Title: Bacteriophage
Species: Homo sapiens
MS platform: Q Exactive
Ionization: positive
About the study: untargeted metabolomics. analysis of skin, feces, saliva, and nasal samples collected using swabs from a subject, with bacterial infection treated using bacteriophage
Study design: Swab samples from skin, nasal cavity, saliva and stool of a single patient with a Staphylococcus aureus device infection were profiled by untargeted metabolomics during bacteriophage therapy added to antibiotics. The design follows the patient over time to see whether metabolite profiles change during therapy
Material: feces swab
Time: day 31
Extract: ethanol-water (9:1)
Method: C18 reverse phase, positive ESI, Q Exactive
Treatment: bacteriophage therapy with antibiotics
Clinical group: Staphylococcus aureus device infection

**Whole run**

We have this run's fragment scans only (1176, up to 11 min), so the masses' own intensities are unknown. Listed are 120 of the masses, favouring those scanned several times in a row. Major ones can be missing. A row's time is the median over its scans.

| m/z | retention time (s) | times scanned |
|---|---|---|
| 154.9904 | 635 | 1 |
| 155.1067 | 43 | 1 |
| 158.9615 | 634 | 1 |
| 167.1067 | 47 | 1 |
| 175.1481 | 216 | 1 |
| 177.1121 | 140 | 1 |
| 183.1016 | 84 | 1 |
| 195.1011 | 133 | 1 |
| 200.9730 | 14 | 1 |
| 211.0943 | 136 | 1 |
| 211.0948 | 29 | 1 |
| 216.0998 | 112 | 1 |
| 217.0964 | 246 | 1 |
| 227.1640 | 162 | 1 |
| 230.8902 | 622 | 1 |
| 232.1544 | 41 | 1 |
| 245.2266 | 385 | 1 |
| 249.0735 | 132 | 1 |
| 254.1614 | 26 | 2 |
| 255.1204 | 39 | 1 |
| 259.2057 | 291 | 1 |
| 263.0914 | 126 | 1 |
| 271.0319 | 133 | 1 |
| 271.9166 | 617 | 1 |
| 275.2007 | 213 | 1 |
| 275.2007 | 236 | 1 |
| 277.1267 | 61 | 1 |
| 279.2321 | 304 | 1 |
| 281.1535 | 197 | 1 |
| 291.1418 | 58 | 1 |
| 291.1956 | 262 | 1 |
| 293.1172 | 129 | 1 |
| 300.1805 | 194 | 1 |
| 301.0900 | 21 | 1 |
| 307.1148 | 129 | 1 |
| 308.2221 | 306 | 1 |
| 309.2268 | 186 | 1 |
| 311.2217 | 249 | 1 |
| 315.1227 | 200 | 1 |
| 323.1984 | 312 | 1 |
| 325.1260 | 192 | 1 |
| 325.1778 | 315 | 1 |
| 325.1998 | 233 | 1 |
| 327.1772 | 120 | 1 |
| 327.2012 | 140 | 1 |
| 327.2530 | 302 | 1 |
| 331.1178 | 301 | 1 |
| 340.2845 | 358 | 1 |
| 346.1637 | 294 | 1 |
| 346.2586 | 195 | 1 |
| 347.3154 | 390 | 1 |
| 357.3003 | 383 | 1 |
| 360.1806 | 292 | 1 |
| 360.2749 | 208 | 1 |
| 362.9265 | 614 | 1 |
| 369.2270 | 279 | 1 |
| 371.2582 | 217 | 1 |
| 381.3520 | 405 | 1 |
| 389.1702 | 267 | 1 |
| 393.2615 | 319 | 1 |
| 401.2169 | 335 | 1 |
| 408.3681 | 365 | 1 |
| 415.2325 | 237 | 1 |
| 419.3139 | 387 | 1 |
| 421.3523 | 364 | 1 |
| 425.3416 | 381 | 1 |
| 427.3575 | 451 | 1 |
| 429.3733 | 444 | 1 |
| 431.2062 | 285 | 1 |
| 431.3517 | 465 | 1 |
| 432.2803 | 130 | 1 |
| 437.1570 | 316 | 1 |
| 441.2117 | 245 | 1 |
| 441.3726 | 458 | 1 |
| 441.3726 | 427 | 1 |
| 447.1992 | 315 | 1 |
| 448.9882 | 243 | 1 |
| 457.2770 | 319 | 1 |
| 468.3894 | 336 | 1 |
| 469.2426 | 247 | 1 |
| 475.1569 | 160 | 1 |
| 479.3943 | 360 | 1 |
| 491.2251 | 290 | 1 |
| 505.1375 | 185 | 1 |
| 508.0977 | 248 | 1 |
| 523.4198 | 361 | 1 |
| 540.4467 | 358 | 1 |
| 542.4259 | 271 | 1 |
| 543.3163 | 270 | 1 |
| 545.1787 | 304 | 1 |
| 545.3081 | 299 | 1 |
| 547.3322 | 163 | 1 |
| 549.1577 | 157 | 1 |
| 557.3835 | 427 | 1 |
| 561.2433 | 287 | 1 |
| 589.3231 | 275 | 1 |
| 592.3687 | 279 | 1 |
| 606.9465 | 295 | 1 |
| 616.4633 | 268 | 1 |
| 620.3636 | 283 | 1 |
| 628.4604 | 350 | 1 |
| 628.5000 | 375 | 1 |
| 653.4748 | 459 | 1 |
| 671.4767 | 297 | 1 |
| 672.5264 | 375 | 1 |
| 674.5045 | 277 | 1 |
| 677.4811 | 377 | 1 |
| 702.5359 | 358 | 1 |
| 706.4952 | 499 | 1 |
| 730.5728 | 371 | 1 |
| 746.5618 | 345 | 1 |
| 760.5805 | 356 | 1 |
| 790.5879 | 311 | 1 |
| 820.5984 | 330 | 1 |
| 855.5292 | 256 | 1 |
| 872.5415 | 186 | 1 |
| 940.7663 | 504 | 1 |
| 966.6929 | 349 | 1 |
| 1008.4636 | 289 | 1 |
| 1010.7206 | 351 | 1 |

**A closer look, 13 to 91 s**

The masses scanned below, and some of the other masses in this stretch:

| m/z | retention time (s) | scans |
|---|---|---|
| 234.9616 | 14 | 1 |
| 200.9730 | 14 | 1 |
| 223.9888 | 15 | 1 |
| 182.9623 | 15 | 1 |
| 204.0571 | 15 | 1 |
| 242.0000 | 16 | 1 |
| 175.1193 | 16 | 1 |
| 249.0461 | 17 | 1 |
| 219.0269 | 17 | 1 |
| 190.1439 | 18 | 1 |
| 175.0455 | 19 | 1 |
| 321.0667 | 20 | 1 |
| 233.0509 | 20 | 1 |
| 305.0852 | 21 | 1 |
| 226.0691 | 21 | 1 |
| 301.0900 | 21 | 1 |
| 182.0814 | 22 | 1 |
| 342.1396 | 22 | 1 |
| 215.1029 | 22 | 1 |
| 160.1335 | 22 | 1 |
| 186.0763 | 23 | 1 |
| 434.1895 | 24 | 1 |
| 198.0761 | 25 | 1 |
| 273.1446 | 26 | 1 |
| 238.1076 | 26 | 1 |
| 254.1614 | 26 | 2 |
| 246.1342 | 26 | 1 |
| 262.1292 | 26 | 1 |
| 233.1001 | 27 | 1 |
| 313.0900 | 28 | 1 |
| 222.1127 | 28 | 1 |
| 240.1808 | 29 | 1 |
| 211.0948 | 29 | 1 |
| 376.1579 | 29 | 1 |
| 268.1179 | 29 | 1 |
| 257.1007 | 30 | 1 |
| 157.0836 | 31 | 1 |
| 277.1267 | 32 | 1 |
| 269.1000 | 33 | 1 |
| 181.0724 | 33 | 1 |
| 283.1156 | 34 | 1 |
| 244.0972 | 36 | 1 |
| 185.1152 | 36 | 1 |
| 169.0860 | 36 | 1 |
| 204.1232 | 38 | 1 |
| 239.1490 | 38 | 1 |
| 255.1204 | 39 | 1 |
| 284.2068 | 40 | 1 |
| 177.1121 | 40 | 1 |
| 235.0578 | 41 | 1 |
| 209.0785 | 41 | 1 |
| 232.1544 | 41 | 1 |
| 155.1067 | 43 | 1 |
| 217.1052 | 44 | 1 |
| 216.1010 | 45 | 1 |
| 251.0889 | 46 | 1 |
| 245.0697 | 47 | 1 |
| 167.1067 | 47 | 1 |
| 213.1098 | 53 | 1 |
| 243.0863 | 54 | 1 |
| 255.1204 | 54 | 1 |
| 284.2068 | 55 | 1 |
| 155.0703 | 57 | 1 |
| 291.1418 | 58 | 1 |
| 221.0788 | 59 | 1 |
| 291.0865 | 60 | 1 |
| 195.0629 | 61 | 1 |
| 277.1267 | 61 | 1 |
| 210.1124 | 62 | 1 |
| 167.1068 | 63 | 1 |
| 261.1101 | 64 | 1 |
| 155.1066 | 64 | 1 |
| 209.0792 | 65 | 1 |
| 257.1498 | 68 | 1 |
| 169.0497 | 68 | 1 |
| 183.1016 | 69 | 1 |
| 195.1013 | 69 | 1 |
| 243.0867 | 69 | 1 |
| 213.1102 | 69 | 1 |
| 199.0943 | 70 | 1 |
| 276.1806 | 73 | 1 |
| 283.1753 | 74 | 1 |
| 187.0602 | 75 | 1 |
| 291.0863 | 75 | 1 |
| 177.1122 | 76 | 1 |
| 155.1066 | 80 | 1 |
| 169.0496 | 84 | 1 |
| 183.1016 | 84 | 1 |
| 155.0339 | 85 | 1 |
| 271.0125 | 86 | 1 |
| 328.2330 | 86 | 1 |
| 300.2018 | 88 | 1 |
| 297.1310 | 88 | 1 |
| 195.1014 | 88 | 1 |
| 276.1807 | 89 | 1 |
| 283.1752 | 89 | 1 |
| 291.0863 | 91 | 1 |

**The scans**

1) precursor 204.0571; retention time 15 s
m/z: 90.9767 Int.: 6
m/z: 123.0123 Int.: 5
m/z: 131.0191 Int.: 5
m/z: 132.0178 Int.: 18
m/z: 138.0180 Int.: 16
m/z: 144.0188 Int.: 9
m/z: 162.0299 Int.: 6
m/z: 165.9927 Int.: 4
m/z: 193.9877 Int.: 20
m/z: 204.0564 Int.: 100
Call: No formula scored well. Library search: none.

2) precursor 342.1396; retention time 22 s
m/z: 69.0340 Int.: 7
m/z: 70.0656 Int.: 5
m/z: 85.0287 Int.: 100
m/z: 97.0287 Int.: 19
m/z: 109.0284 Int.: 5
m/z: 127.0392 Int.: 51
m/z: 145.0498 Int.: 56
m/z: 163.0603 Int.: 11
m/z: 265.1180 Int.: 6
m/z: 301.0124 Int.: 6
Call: Composition C12H24NO10+; not identified further.
Peak assignments: m/z 69.0340 C4H5O+ | m/z 85.0287 C4H5O2+ | m/z 97.0287 C5H5O2+ | m/z 109.0284 C6H5O2+ | m/z 127.0392 C6H7O3+ | m/z 145.0498 C6H9O4+ | m/z 163.0603 C6H11O5+

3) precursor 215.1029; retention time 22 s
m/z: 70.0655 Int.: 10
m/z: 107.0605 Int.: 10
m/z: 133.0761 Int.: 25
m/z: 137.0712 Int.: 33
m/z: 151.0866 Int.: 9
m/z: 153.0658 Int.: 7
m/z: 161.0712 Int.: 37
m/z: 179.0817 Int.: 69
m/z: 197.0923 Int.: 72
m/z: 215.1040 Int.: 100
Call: Ion C9H15N2O4+, likely [M+H]+ of C9H14N2O4; structure open.
Peak assignments: m/z 70.0655 C4H8N+ | m/z 107.0605 C6H7N2+ | m/z 133.0761 C8H9N2+ | m/z 137.0712 C7H9N2O+ | m/z 151.0866 C8H11N2O+ | m/z 153.0658 C7H9N2O2+ | m/z 161.0712 C9H9N2O+ | m/z 179.0817 C9H11N2O2+ | m/z 197.0923 C9H13N2O3+ | m/z 215.1040 C9H15N2O4+ (precursor)

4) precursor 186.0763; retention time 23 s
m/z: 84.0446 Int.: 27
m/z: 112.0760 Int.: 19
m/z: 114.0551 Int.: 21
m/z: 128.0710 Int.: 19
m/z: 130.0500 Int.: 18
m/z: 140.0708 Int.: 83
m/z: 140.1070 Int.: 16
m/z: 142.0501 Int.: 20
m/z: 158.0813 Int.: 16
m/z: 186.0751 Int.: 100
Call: Composition C8H12NO4+; not identified further. Class: Carboxylic acids and derivatives.
Peak assignments: m/z 84.0446 C4H6NO+ | m/z 112.0760 C6H10NO+ | m/z 114.0551 C5H8NO2+ | m/z 128.0710 C6H10NO2+ | m/z 130.0500 C5H8NO3+ | m/z 140.0708 C7H10NO2+ | m/z 142.0501 C6H8NO3+ | m/z 158.0813 C7H12NO3+ | m/z 186.0751 C8H12NO4+ (precursor)

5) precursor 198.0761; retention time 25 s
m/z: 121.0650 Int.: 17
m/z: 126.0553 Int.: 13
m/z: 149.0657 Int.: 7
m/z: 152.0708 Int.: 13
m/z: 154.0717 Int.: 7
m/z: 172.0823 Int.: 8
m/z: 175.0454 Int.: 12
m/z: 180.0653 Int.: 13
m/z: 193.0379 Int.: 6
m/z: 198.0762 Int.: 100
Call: Composition C9H12NO4+; not identified further.
Peak assignments: m/z 121.0650 C8H9O+ | m/z 126.0553 C6H8NO2+ | m/z 152.0708 C8H10NO2+ | m/z 180.0653 C9H10NO3+ | m/z 198.0762 C9H12NO4+ (precursor)

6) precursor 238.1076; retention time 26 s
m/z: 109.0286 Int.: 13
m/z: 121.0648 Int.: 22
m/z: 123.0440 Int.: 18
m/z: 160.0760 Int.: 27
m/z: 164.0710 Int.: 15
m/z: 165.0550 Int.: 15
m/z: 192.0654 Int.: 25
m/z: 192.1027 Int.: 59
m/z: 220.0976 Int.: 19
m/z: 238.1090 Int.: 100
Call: Ion C12H16NO4+, likely [M+H]+ of C12H15NO4; structure open. Class: Carboxylic acids and derivatives.
Peak assignments: m/z 109.0286 C6H5O2+ | m/z 121.0648 C8H9O+ | m/z 123.0440 C7H7O2+ | m/z 160.0760 C10H10NO+ | m/z 164.0710 C9H10NO2+ | m/z 165.0550 C9H9O3+ | m/z 192.0654 C10H10NO3+ | m/z 192.1027 C11H14NO2+ | m/z 220.0976 C12H14NO3+ | m/z 238.1090 C12H16NO4+ (precursor)
Chance of each structure: 0.45 3-(4-hydroxyphenyl)-2-(2-oxopropylamino)propanoic acid, CC(=O)CNC(Cc1ccc(O)cc1)C(=O)O as [M+H]+ | 0.05 O=C(O)C(Cc1ccc(O)cc1)NCC(O)CO as [M+H-H2O]+ | 0.03 3-(4-hydroxyphenyl)-2-(propanoylamino)propanoic acid, CCC(=O)NC(Cc1ccc(O)cc1)C(=O)O as [M+H]+ | 0.47 something else

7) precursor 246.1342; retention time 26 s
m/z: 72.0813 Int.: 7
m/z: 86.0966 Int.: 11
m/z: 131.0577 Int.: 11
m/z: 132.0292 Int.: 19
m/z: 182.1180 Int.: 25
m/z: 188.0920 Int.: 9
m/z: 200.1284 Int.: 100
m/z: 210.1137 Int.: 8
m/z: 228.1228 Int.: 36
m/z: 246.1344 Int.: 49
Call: Composition C11H20NO5+; not identified further. Class: Carboxylic acids and derivatives.
Peak assignments: m/z 72.0813 C4H10N+ | m/z 86.0966 C5H12N+ | m/z 132.0292 C4H6NO4+ | m/z 182.1180 C10H16NO2+ | m/z 188.0920 C8H14NO4+ | m/z 200.1284 C10H18NO3+ | m/z 228.1228 C11H18NO4+ | m/z 246.1344 C11H20NO5+ (precursor)

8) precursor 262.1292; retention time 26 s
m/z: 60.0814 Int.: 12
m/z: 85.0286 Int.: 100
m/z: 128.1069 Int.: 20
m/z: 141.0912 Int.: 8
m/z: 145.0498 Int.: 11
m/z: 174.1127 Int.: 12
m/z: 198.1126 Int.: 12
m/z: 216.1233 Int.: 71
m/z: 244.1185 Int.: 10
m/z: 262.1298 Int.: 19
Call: acylcarnitine; CAR 4:1;O2; C11H19NO6; [M+H]+. Only the carbons, unsaturation and extra oxygens of the chain are known.
Peak assignments: m/z 60.0814 C3H10N+ | m/z 85.0286 C4H5O2+ | m/z 128.1069 C7H14NO+ | m/z 141.0912 C8H13O2+ | m/z 145.0498 C6H9O4+ | m/z 174.1127 C8H16NO3+ | m/z 198.1126 C10H16NO3+ | m/z 216.1233 C10H18NO4+ | m/z 244.1185 C11H18NO5+ | m/z 262.1298 C11H20NO6+ (precursor)

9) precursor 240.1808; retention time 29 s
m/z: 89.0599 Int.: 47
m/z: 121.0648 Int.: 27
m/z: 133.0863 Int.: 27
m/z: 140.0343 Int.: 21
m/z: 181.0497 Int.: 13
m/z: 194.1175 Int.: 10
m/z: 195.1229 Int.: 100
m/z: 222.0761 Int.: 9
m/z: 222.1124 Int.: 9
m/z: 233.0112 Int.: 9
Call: Ion C10H26NO5+, likely [M+NH4]+ of C10H22O5; structure open. Class: Organooxygen compounds. A better scan would help confirm this.
Peak assignments: m/z 89.0599 C4H9O2+ | m/z 121.0648 C8H9O+ | m/z 195.1229 C8H19O5+
Chance of each structure for C10H22O5 [M+NH4]+: 0.39 3,6,9,12-Tetraoxatetradecan-1-ol, CCOCCOCCOCCOCCO | 0.61 something else

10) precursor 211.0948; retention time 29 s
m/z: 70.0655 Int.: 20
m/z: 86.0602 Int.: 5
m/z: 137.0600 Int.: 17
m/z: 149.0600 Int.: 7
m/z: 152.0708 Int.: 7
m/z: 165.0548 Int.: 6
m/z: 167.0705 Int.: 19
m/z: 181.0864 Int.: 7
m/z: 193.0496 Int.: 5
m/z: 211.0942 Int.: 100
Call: Small ions: 167.0705 C9H11O3+, 152.0708 C8H10NO2+, 137.0600 C8H9O2+, 86.0602 C4H8NO+, 70.0655 C4H8N+. Possible markers: 70.0655 (proline immonium). No formula scored well. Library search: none.

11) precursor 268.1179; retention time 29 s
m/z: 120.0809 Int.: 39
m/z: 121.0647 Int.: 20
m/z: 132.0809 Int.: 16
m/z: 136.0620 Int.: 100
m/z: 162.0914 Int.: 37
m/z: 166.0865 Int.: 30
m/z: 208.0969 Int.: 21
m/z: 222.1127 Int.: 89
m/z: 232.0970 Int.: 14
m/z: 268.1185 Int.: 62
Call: Ion C13H18NO5+, likely [M+H]+ of C13H17NO5; structure open. Class: Carboxylic acids and derivatives.
Peak assignments: m/z 120.0809 C8H10N+ | m/z 121.0647 C8H9O+ | m/z 132.0809 C9H10N+ | m/z 162.0914 C10H12NO+ | m/z 166.0865 C9H12NO2+ | m/z 208.0969 C11H14NO3+ | m/z 222.1127 C12H16NO3+ | m/z 232.0970 C13H14NO3+ | m/z 268.1185 C13H18NO5+ (precursor)

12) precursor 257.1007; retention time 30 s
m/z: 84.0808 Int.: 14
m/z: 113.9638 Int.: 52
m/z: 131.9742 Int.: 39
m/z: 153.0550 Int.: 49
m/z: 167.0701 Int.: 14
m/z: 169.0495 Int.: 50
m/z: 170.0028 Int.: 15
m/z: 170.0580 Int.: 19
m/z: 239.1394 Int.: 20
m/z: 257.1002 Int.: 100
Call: Best ion formula, uncertain: C11H14N4NaO2+. This ion alone may not settle the call.

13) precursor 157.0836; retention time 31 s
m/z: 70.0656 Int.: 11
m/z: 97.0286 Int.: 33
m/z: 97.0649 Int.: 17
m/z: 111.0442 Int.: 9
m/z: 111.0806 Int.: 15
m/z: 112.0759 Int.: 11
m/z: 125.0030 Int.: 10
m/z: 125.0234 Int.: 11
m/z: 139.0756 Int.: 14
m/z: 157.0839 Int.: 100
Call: Small ions: 112.0759 C6H10NO+, 111.0442 C6H7O2+, 97.0286 C5H5O2+. No formula scored well. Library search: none.

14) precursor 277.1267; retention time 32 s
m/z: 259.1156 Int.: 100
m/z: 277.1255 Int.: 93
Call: Best ion formula, uncertain: C10H22NaO7+. A better scan would help confirm this.
Peak assignments: m/z 259.1156 C10H20NaO6+ | m/z 277.1255 C10H22NaO7+ (precursor)

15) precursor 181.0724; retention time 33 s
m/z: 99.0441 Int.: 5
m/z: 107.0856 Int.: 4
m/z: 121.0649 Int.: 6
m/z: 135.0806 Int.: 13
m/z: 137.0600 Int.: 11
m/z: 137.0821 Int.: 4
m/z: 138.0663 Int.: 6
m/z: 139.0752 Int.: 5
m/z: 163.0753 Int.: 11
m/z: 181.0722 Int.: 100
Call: Ion C7H9N4O2+, likely [M+H]+ of C7H8N4O2; structure open.

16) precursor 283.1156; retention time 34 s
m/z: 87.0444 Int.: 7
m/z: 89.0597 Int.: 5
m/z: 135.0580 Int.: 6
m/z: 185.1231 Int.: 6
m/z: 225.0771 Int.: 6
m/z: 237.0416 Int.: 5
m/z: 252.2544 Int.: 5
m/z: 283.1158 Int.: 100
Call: Best ion formula, uncertain: C12H20NaO6+.

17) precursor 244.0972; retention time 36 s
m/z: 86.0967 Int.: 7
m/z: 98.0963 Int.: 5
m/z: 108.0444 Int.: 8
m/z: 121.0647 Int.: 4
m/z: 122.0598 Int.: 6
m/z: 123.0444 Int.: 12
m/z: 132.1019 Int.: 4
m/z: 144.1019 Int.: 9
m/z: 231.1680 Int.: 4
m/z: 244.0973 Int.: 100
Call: Best ion formula, uncertain: C14H14NO3+. A better scan would help confirm this.
Peak assignments: m/z 108.0444 C6H6NO+ | m/z 121.0647 C8H9O+ | m/z 122.0598 C7H8NO+ | m/z 123.0444 C7H7O2+ | m/z 244.0973 C14H14NO3+ (precursor)
Chance of each structure for C14H13NO3 [M+H]+: 0.05 N-[(3,4-dihydroxyphenyl)methyl]benzamide, O=C(NCc1ccc(O)c(O)c1)c1ccccc1 | 0.05 4-{(E)-[(2-methoxyphenyl)imino]methyl}benzene-1,3-diol, COc1ccccc1N=Cc1ccc(O)cc1O | 0.90 something else

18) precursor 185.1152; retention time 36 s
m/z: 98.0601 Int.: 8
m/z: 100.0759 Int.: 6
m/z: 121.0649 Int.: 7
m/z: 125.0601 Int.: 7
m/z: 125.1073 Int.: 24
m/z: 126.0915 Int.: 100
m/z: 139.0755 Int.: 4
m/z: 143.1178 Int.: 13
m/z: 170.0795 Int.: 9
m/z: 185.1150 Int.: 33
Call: Small ions: 143.1178 C7H15N2O+, 126.0915 C7H12NO+, 125.1073 C7H13N2+, 125.0601 C7H9O2+. No formula scored well. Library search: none.

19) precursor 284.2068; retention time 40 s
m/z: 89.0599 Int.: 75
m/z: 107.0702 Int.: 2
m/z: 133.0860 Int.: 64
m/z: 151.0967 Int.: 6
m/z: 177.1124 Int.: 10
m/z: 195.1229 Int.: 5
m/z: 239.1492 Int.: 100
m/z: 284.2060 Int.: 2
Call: [M+NH4]+ of C12H26O6; best candidate, uncertain: 3,6,9,12,15-Pentaoxaheptadecan-1-ol, CCOCCOCCOCCOCCOCCO. Class: Organooxygen compounds.
Peak assignments: m/z 89.0599 C4H9O2+ | m/z 133.0860 C6H13O3+ | m/z 151.0967 C6H15O4+ | m/z 195.1229 C8H19O5+ | m/z 239.1492 C10H23O6+ | m/z 284.2060 C12H30NO6+ (precursor)
Chance of each structure for C12H26O6 [M+NH4]+: 0.55 3,6,9,12,15-Pentaoxaheptadecan-1-ol, CCOCCOCCOCCOCCOCCO | 0.45 something else

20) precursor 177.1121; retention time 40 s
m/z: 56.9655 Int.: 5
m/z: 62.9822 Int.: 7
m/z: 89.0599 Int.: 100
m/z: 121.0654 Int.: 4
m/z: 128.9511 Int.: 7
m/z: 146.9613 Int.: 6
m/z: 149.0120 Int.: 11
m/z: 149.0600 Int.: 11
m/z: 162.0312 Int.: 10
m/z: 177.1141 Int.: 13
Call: Composition C8H17O4+; not identified further.
Peak assignments: m/z 89.0599 C4H9O2+ | m/z 177.1141 C8H17O4+ (precursor)

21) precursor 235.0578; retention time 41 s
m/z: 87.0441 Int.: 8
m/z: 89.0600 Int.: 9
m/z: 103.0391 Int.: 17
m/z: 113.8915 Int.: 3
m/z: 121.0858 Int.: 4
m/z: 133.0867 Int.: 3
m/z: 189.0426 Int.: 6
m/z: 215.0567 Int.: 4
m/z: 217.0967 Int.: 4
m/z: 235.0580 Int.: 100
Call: Best ion formula, uncertain: C10H12NaO5+. This ion alone may not settle the call.
Peak assignments: m/z 87.0441 C4H7O2+ | m/z 89.0600 C4H9O2+ | m/z 103.0391 C4H7O3+ | m/z 235.0580 C10H12NaO5+ (precursor)

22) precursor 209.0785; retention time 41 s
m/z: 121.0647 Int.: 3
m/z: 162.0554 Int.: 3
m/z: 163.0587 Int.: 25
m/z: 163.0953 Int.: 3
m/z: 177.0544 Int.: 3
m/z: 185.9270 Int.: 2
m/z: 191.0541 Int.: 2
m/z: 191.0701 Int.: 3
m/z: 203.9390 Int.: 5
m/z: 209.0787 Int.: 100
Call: Best ion formula, uncertain: C9H14NaO4+. A better scan would help confirm this.

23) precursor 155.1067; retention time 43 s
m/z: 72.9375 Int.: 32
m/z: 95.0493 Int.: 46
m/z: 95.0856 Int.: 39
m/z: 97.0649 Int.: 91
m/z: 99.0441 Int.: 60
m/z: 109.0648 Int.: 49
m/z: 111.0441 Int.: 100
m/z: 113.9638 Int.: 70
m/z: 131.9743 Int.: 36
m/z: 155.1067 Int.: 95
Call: Ion C9H15O2+, likely [M+H]+ of C9H14O2; structure open.
Peak assignments: m/z 95.0493 C6H7O+ | m/z 95.0856 C7H11+ | m/z 97.0649 C6H9O+ | m/z 99.0441 C5H7O2+ | m/z 109.0648 C7H9O+ | m/z 111.0441 C6H7O2+ | m/z 155.1067 C9H15O2+ (precursor)

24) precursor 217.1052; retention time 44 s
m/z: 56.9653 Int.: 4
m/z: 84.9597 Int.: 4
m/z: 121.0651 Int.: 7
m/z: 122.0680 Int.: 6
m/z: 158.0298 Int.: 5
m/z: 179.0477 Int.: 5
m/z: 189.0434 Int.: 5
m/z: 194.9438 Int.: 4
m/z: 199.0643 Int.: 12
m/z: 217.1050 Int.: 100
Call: Best ion formula, uncertain: C13H14NO2+. The selected precursor is its M+1 isotope peak.

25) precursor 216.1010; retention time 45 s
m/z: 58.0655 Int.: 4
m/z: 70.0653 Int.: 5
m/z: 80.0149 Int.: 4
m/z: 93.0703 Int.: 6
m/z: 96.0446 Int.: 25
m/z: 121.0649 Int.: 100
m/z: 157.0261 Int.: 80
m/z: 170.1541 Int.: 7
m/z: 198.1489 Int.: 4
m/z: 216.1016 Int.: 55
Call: Ion C13H14NO2+, likely [M+H]+ of C13H13NO2; structure open.
Peak assignments: m/z 58.0655 C3H8N+ | m/z 70.0653 C4H8N+ | m/z 93.0703 C7H9+ | m/z 96.0446 C5H6NO+ | m/z 121.0649 C8H9O+ | m/z 216.1016 C13H14NO2+ (precursor)

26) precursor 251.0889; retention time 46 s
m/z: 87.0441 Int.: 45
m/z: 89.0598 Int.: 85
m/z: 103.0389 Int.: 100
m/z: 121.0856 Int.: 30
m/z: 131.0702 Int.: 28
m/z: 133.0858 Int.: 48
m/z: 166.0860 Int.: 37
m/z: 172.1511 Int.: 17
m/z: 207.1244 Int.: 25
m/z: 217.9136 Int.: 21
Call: Best ion formula, uncertain: C11H16NaO5+. Possibly formed in the source.
Peak assignments: m/z 87.0441 C4H7O2+ | m/z 89.0598 C4H9O2+ | m/z 103.0389 C4H7O3+ | m/z 121.0856 C5H13O3+ | m/z 131.0702 C6H11O3+ | m/z 133.0858 C6H13O3+

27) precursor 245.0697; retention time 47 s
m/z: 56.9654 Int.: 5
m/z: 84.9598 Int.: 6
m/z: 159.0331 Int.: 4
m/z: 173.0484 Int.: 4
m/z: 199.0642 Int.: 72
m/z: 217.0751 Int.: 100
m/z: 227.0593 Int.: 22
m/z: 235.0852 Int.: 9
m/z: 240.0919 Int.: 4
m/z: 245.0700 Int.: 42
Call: Reads as metal adduct ion.

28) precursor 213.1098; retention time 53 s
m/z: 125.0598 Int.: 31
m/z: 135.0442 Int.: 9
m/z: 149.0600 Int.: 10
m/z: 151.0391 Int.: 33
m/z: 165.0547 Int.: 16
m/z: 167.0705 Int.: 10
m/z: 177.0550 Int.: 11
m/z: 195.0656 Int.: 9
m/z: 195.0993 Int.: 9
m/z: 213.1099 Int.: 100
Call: Best ion formula, uncertain: C9H18NaO4+. This spectrum alone may not be enough to confirm it.

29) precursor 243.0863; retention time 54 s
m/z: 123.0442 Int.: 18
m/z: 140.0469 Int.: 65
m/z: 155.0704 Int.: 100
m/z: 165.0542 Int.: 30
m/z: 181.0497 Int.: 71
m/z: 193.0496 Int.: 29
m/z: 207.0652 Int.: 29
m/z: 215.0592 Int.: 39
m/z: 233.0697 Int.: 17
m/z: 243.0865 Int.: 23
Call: Ion C11H15O6+, likely [M+H]+ of C11H14O6; structure open. Class: Organooxygen compounds.
Peak assignments: m/z 123.0442 C7H7O2+ | m/z 140.0469 C7H8O3+• | m/z 155.0704 C8H11O3+ | m/z 165.0542 C9H9O3+ | m/z 181.0497 C9H9O4+ | m/z 193.0496 C10H9O4+ | m/z 207.0652 C11H11O4+ | m/z 243.0865 C11H15O6+ (precursor)
Chance of each structure for C11H14O6 [M+H]+: 0.48 2,3-dihydroxy-1-(4-hydroxy-3,5-dimethoxyphenyl)propan-1-one, COc1cc(C(=O)C(O)CO)cc(OC)c1O | 0.04 methyl 2-hydroxy-2-(4-hydroxy-3,5-dimethoxyphenyl)acetate, COC(=O)C(O)c1cc(OC)c(O)c(OC)c1 | 0.48 something else

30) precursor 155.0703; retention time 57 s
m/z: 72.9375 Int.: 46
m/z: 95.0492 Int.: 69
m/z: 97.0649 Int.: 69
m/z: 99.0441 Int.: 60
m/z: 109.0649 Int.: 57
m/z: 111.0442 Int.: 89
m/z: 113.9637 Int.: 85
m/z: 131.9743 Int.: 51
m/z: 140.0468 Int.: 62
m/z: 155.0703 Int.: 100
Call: Composition C8H11O3+; not identified further.
Peak assignments: m/z 95.0492 C6H7O+ | m/z 97.0649 C6H9O+ | m/z 99.0441 C5H7O2+ | m/z 109.0649 C7H9O+ | m/z 111.0442 C6H7O2+ | m/z 140.0468 C7H8O3+• | m/z 155.0703 C8H11O3+ (precursor)

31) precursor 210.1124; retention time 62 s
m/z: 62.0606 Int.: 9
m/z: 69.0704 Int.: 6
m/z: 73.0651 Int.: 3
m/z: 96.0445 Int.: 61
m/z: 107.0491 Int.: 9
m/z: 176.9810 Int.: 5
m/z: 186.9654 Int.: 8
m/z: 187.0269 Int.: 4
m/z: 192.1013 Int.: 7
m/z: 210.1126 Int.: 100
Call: Best ion formula, uncertain: C11H16NO3+.
Peak assignments: m/z 62.0606 C2H8NO+ | m/z 69.0704 C5H9+ | m/z 73.0651 C4H9O+ | m/z 96.0445 C5H6NO+ | m/z 107.0491 C7H7O+ | m/z 192.1013 C11H14NO2+ | m/z 210.1126 C11H16NO3+ (precursor)
Chance of each structure for C11H15NO3 [M+H]+: 0.11 6-(4-oxo-1-pyridinyl)hexanoic acid, O=C(O)CCCCCn1ccc(=O)cc1 | 0.05 6-pyridin-3-yloxyhexanoic acid, O=C(O)CCCCCOc1cccnc1 | 0.84 something else

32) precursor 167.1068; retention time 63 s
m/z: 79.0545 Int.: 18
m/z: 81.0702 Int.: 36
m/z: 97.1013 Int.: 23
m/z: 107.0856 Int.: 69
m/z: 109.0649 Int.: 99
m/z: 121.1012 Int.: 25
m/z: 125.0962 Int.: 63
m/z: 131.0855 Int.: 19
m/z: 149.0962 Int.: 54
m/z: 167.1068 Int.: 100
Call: Composition C10H15O2+; not identified further.
Peak assignments: m/z 79.0545 C6H7+ | m/z 81.0702 C6H9+ | m/z 97.1013 C7H13+ | m/z 107.0856 C8H11+ | m/z 109.0649 C7H9O+ | m/z 121.1012 C9H13+ | m/z 125.0962 C8H13O+ | m/z 131.0855 C10H11+ | m/z 149.0962 C10H13O+ | m/z 167.1068 C10H15O2+ (precursor)

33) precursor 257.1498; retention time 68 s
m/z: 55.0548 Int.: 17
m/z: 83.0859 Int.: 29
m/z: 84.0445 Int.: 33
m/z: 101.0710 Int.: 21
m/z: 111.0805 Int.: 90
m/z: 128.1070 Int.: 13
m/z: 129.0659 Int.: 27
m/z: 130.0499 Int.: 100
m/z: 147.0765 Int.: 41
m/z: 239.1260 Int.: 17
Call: Ion C12H21N2O4+, likely [M+H]+ of C12H20N2O4; structure open. Class: Carboxylic acids and derivatives.
Peak assignments: m/z 55.0548 C4H7+ | m/z 83.0859 C6H11+ | m/z 84.0445 C4H6NO+ | m/z 101.0710 C4H9N2O+ | m/z 111.0805 C7H11O+ | m/z 128.1070 C7H14NO+ | m/z 129.0659 C5H9N2O2+ | m/z 130.0499 C5H8NO3+ | m/z 147.0765 C5H11N2O3+
Chance of each structure for C12H20N2O4 [M+H]+: 0.17 N(2)-[(2E)-3-methylhex-2-enoyl]-glutamine, CCCC(C)=CC(=O)NC(CCC(N)=O)C(=O)O | 0.06 5-amino-2-(hept-2-enoylamino)-5-oxopentanoic acid, CCCCC=CC(=O)NC(CCC(N)=O)C(=O)O (in silico) | 0.77 something else

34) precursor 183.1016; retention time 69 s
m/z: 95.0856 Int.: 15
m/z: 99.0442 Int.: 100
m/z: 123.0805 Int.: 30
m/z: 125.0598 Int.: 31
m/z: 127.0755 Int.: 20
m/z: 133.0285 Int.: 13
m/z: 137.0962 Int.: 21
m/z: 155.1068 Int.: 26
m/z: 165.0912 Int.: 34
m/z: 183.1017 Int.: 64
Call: Ion C10H15O3+, likely [M+H]+ of C10H14O3; structure open.
Peak assignments: m/z 95.0856 C7H11+ | m/z 99.0442 C5H7O2+ | m/z 123.0805 C8H11O+ | m/z 125.0598 C7H9O2+ | m/z 127.0755 C7H11O2+ | m/z 137.0962 C9H13O+ | m/z 155.1068 C9H15O2+ | m/z 165.0912 C10H13O2+ | m/z 183.1017 C10H15O3+ (precursor)

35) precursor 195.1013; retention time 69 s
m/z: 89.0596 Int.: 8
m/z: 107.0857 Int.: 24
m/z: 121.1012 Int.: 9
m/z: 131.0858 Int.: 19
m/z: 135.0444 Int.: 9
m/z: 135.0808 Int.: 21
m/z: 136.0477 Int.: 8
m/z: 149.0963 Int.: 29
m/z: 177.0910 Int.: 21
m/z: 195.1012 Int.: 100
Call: Composition C11H15O3+; not identified further.
Peak assignments: m/z 107.0857 C8H11+ | m/z 121.1012 C9H13+ | m/z 131.0858 C10H11+ | m/z 135.0444 C8H7O2+ | m/z 135.0808 C9H11O+ | m/z 149.0963 C10H13O+ | m/z 177.0910 C11H13O2+ | m/z 195.1012 C11H15O3+ (precursor)

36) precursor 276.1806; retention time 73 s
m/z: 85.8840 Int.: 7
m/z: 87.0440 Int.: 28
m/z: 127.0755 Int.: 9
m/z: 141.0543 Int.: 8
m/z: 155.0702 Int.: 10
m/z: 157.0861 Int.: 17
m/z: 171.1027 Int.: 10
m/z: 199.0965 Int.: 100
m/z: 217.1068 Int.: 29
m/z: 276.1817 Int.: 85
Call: Composition C13H26NO5+; not identified further.
Peak assignments: m/z 87.0440 C4H7O2+ | m/z 127.0755 C7H11O2+ | m/z 141.0543 C7H9O3+ | m/z 157.0861 C8H13O3+ | m/z 171.1027 C9H15O3+ | m/z 199.0965 C10H15O4+ | m/z 217.1068 C10H17O5+ | m/z 276.1817 C13H26NO5+ (precursor)

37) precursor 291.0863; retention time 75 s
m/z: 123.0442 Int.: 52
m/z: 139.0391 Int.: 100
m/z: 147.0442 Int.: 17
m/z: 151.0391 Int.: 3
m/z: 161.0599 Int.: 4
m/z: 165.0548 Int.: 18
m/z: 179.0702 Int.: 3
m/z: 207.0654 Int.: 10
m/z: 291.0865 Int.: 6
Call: epicatechin, C15H14O6, [M+H]+, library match (level 2). SMILES C1c2c(O)cc(O)cc2OC(c2ccc(O)c(O)c2)C1O Could also be 3`,4,4`,5,7-Pentahydroxyflavan (Oc1cc(O)c2c(c1)OC(c1ccc(O)c(O)c1)CC2O). Compound class: Phenylpropanoids and polyketides / Flavonoids.
Peak assignments: m/z 123.0442 C7H7O2+ | m/z 139.0391 C7H7O3+ | m/z 147.0442 C9H7O2+ | m/z 151.0391 C8H7O3+ | m/z 161.0599 C10H9O2+ | m/z 165.0548 C9H9O3+ | m/z 179.0702 C10H11O3+ | m/z 207.0654 C11H11O4+ | m/z 291.0865 C15H15O6+ (precursor)

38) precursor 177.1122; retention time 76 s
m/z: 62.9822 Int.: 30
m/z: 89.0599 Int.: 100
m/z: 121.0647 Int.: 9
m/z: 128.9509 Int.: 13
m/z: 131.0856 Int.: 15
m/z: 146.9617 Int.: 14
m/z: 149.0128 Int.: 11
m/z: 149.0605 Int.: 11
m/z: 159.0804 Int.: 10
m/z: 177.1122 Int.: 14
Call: Composition C8H17O4+; not identified further.
Peak assignments: m/z 89.0599 C4H9O2+ | m/z 177.1122 C8H17O4+ (precursor)

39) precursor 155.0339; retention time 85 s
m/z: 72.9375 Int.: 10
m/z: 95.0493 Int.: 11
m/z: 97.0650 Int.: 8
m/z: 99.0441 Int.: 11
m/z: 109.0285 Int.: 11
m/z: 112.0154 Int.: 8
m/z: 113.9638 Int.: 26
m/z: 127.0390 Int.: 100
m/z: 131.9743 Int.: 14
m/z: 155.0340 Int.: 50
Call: Ion C7H7O4+, likely [M+H]+ of C7H6O4; structure open.
Peak assignments: m/z 99.0441 C5H7O2+ | m/z 109.0285 C6H5O2+ | m/z 127.0390 C6H7O3+ | m/z 155.0340 C7H7O4+ (precursor)

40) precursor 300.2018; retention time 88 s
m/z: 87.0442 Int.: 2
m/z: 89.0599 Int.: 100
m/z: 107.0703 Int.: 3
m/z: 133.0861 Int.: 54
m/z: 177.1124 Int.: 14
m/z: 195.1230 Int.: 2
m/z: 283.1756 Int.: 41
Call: Hexaethylene glycol, OCCOCCOCCOCCOCCOCCO; C12H26O7, [M+NH4]+. No standard was run. Class: Organooxygen compounds.
Peak assignments: m/z 89.0599 C4H9O2+ | m/z 133.0861 C6H13O3+ | m/z 283.1756 C12H27O7+
Chance of each structure for C12H26O7 [M+NH4]+: 0.95 Hexaethylene glycol, OCCOCCOCCOCCOCCOCCO | 0.05 something else

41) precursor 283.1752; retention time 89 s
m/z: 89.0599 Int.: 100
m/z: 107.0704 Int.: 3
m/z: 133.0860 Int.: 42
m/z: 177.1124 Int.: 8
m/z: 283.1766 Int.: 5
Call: Comes out with scan 40, and together they fit one molecule, C12H26O7, as [M+NH4]+ there and [M+H]+ here. Level 2: Hexaethylene glycol | C12H26O7 | [M+H]+ | OCCOCCOCCOCCOCCOCCO Stereochemistry is not determined. Compound class: Organooxygen compounds.
Peak assignments: m/z 89.0599 C4H9O2+ | m/z 133.0860 C6H13O3+ | m/z 177.1124 C8H17O4+ | m/z 283.1766 C12H27O7+ (precursor)

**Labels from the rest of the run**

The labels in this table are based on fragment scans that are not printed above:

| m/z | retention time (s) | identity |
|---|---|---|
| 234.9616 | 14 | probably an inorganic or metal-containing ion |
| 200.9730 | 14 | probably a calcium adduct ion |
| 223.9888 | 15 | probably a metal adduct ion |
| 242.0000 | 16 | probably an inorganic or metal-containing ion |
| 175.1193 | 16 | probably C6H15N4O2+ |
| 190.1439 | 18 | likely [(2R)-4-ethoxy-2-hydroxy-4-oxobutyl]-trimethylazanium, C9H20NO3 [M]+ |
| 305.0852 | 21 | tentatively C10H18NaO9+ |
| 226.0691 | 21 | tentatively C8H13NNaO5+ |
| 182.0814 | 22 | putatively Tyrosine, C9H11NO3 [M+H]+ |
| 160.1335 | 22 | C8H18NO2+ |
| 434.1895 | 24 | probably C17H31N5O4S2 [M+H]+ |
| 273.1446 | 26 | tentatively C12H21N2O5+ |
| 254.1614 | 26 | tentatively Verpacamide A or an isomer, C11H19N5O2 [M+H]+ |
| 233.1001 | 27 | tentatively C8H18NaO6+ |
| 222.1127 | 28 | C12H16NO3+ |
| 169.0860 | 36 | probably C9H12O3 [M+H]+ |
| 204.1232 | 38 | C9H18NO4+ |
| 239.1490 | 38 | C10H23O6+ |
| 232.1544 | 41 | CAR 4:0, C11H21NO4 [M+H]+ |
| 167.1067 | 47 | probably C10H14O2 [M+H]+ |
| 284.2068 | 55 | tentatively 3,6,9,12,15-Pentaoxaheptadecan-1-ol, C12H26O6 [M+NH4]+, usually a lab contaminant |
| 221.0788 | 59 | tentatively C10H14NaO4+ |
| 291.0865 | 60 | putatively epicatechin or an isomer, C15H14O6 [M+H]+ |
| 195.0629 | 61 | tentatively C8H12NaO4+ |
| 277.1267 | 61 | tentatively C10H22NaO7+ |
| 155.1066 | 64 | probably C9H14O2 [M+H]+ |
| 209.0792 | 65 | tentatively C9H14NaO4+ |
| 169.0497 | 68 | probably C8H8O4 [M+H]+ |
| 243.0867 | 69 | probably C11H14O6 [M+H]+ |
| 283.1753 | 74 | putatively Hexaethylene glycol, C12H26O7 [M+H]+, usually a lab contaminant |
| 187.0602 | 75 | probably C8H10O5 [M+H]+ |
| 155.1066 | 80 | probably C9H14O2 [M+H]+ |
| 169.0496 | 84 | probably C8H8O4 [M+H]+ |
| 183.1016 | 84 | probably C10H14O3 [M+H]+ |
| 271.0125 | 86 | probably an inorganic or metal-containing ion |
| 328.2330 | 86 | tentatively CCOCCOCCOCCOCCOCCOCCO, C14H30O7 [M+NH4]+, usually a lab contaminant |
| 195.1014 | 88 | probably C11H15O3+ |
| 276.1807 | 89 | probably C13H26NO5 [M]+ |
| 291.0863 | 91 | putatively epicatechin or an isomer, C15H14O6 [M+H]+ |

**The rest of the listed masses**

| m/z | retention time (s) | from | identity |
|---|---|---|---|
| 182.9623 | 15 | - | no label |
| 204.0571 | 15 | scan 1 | no label |
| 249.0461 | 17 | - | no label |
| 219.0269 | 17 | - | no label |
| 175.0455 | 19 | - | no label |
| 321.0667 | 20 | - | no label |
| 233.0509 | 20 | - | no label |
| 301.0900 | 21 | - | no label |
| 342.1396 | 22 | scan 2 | C12H24NO10+ |
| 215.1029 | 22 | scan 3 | probably C9H14N2O4 [M+H]+ |
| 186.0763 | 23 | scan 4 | C8H12NO4+ |
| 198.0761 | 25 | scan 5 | C9H12NO4+ |
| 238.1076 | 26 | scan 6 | probably C12H15NO4 [M+H]+ |
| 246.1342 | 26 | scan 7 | C11H20NO5+ |
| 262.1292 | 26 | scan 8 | CAR 4:1;O2, C11H19NO6 [M+H]+ |
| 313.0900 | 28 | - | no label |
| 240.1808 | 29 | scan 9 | probably C10H22O5 [M+NH4]+ |
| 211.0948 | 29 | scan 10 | no label |
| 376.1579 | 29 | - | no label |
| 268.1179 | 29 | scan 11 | probably C13H17NO5 [M+H]+ |
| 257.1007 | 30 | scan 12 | tentatively C11H14N4NaO2+ |
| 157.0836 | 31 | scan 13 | no label |
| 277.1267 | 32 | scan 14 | tentatively C10H22NaO7+ |
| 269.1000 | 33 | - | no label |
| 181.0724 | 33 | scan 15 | probably C7H8N4O2 [M+H]+ |
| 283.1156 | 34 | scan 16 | tentatively C12H20NaO6+ |
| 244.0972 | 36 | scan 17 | tentatively C14H14NO3+ |
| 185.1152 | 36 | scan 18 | no label |
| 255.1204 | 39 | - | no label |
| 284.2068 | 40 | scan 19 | tentatively 3,6,9,12,15-Pentaoxaheptadecan-1-ol, C12H26O6 [M+NH4]+, usually a lab contaminant |
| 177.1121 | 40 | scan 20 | C8H17O4+ |
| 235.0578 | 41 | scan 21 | tentatively C10H12NaO5+ |
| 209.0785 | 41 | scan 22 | tentatively C9H14NaO4+ |
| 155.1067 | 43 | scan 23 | probably C9H14O2 [M+H]+ |
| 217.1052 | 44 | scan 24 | perhaps an isotope peak of C13H14NO2+ |
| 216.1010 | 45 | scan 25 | probably C13H13NO2 [M+H]+ |
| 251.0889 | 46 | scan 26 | tentatively C11H16NaO5+ |
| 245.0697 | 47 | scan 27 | probably a metal adduct ion |
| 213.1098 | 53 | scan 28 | tentatively C9H18NaO4+ |
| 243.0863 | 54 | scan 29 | probably C11H14O6 [M+H]+ |
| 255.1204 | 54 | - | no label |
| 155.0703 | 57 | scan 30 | C8H11O3+ |
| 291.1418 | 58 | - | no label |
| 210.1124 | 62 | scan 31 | tentatively C11H16NO3+ |
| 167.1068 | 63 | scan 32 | C10H15O2+ |
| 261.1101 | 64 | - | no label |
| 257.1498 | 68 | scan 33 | probably C12H20N2O4 [M+H]+ |
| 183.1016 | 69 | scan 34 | probably C10H14O3 [M+H]+ |
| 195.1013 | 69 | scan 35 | C11H15O3+ |
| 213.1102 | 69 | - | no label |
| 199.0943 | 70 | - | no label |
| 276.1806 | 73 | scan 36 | C13H26NO5+ |
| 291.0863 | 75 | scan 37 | putatively epicatechin or an isomer, C15H14O6 [M+H]+ |
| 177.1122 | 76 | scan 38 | C8H17O4+ |
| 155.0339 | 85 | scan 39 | probably C7H6O4 [M+H]+ |
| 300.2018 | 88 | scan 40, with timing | probably [M+NH4]+ of the molecule that gives 283.1752 (putatively Hexaethylene glycol), usually a lab contaminant |
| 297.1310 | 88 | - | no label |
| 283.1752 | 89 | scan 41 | putatively Hexaethylene glycol, C12H26O7 [M+H]+, usually a lab contaminant |

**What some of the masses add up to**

- At 89 s, 2 masses probably come from one molecule, putatively Hexaethylene glycol (C12H26O7), usually a lab contaminant: 283.1752 [M+H]+ and 300.2018 [M+NH4]+.